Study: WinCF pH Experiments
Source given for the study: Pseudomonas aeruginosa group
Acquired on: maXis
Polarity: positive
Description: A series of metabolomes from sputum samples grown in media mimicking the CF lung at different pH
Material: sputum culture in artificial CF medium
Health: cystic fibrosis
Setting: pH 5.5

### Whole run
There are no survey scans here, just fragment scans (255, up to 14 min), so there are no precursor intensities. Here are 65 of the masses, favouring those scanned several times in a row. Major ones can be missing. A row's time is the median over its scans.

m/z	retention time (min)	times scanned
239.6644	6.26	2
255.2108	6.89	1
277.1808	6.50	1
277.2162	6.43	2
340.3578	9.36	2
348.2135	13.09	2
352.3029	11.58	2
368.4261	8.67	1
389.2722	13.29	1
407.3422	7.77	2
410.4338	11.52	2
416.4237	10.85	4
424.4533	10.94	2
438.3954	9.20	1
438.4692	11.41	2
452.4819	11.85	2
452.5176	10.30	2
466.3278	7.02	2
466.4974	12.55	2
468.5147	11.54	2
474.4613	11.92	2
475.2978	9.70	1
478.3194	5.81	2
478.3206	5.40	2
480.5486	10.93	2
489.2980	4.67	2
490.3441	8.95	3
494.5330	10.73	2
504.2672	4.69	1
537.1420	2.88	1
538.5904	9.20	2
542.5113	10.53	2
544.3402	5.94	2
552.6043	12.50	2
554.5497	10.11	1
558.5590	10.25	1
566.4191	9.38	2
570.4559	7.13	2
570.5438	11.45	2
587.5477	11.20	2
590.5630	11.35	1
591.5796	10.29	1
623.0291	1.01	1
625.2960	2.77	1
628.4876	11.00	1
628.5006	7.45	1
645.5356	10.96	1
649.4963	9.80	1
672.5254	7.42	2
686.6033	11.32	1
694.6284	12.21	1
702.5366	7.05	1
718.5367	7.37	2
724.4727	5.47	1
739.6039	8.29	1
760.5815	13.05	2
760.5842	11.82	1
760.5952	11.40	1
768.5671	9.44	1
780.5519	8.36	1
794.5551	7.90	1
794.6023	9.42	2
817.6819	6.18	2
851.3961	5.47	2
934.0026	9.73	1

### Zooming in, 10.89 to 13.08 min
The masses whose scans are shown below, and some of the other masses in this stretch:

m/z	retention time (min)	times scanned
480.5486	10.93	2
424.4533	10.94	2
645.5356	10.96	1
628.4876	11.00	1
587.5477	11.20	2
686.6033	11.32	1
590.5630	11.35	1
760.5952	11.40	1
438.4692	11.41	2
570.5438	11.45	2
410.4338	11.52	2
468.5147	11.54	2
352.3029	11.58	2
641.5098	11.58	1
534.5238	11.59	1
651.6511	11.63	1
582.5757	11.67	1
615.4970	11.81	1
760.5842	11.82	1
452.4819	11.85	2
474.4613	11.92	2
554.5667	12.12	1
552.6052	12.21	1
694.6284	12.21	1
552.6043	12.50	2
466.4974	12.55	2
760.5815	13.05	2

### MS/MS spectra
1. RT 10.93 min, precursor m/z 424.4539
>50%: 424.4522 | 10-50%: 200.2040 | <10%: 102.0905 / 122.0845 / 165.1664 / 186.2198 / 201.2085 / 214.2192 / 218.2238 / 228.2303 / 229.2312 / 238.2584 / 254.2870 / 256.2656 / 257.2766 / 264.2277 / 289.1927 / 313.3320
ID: Ion formula probably C28H58NO+. This scan alone may not settle the call.

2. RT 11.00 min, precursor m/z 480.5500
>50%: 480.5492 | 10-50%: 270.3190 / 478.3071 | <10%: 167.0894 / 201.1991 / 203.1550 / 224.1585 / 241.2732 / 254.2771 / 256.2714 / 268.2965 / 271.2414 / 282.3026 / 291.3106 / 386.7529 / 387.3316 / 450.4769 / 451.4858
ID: Ion formula probably C33H70N+.

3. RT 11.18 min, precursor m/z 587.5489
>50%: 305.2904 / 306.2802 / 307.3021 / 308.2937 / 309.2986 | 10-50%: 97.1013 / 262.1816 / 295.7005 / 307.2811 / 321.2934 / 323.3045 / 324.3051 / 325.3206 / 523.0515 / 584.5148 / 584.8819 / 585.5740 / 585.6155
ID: C38H71N2O2+; most likely C38H70N2O2 as [M+H]+. No structure assigned.

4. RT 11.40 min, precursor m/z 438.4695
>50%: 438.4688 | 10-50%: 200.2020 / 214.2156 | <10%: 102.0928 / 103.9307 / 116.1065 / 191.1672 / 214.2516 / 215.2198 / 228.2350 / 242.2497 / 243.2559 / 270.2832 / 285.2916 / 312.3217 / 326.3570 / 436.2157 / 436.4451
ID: Ion formula probably C29H60NO+. This scan alone may not settle the call.

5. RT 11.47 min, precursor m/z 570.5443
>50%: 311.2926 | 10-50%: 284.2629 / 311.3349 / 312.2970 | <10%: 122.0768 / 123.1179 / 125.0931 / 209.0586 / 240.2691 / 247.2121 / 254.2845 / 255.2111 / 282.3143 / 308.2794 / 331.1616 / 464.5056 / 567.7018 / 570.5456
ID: Ion formula probably C35H72NO4+. This scan alone may not settle the call.
Peak assignments: 570.5456: precursor | 311.2926: C20H39O2+ | 282.3143: C19H40N+ | 255.2111: C19H27+ | 254.2845: C17H36N+ | 240.2691: C16H34N+

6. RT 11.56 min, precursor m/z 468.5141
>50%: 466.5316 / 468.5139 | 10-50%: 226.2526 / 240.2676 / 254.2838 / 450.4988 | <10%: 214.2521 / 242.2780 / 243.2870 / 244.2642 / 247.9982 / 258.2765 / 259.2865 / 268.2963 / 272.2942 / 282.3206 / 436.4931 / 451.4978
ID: Ion formula probably C31H66NO+.

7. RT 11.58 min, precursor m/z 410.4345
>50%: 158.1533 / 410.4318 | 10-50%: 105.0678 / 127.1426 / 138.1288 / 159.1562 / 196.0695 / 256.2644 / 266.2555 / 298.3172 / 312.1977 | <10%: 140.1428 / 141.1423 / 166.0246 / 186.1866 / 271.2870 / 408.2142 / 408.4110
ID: Fragments with one fitting formula: 140.1428 C9H18N+. Ranked ion formulas (unconfirmed): C27H56NO+, score 0.14.

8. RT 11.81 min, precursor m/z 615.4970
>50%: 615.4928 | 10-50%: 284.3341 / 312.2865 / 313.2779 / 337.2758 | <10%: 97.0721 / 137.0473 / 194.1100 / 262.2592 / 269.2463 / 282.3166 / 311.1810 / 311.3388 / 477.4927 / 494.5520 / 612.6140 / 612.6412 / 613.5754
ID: Ion formula probably C37H68NaO5+. Another ion of the same compound would help confirm this.

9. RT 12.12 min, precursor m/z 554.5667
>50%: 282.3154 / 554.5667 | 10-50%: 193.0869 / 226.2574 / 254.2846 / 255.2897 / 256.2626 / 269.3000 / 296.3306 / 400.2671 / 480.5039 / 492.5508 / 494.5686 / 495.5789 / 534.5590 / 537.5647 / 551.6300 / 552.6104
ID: Neutral losses: HF to 534.5590. Ranked ion formulas (unconfirmed): C39H72N+, score 0.23.

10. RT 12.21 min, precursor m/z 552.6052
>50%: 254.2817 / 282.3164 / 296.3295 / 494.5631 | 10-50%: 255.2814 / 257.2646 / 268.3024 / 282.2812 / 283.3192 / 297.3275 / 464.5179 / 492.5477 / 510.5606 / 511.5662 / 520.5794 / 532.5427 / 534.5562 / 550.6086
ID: Neutral losses: CH4O to 520.5794. Ranked ion formulas (unconfirmed): C37H78NO+, score 0.31.

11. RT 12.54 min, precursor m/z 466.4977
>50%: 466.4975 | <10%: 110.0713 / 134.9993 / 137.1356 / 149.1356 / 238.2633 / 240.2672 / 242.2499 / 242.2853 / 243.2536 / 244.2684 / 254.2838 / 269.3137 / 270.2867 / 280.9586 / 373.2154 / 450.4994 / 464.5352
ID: Ion formula probably C31H64NO+.

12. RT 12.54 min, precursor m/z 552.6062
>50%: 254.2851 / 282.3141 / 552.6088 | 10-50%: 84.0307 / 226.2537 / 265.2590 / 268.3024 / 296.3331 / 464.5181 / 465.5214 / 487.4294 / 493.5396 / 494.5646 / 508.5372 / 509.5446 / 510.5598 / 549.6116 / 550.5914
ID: Ion formula probably C37H78NO+. This scan alone may not settle the call.

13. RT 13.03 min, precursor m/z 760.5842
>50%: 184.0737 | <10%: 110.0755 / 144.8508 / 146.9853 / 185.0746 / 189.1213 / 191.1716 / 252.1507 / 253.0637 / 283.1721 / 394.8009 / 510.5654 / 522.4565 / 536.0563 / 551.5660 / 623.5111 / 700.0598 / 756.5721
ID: Probably PC 34:1, C42H82NO8P, as [M+H]+.
Peak assignments: 184.0737: C5H15NO4P+

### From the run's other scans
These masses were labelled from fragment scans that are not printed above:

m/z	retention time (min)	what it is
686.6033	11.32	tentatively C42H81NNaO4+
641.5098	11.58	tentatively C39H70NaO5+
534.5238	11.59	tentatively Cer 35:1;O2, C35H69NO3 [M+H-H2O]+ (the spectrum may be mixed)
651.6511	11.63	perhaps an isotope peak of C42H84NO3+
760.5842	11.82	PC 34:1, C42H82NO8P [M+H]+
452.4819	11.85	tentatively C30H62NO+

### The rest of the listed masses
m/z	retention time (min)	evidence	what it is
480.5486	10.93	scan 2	tentatively C33H70N+
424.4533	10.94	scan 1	tentatively C28H58NO+
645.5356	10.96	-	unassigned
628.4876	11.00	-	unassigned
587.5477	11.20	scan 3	probably C38H70N2O2 [M+H]+
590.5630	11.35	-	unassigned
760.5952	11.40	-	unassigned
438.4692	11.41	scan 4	tentatively C29H60NO+
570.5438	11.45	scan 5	tentatively C35H72NO4+
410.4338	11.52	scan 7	unassigned
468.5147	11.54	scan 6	tentatively C31H66NO+
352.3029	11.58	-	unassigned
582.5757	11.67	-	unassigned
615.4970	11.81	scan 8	tentatively C37H68NaO5+
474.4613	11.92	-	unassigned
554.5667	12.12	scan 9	unassigned
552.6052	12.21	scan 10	unassigned
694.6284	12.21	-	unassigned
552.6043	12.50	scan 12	tentatively C37H78NO+
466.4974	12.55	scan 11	tentatively C31H64NO+
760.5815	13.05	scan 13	likely PC 34:1, C42H82NO8P [M+H]+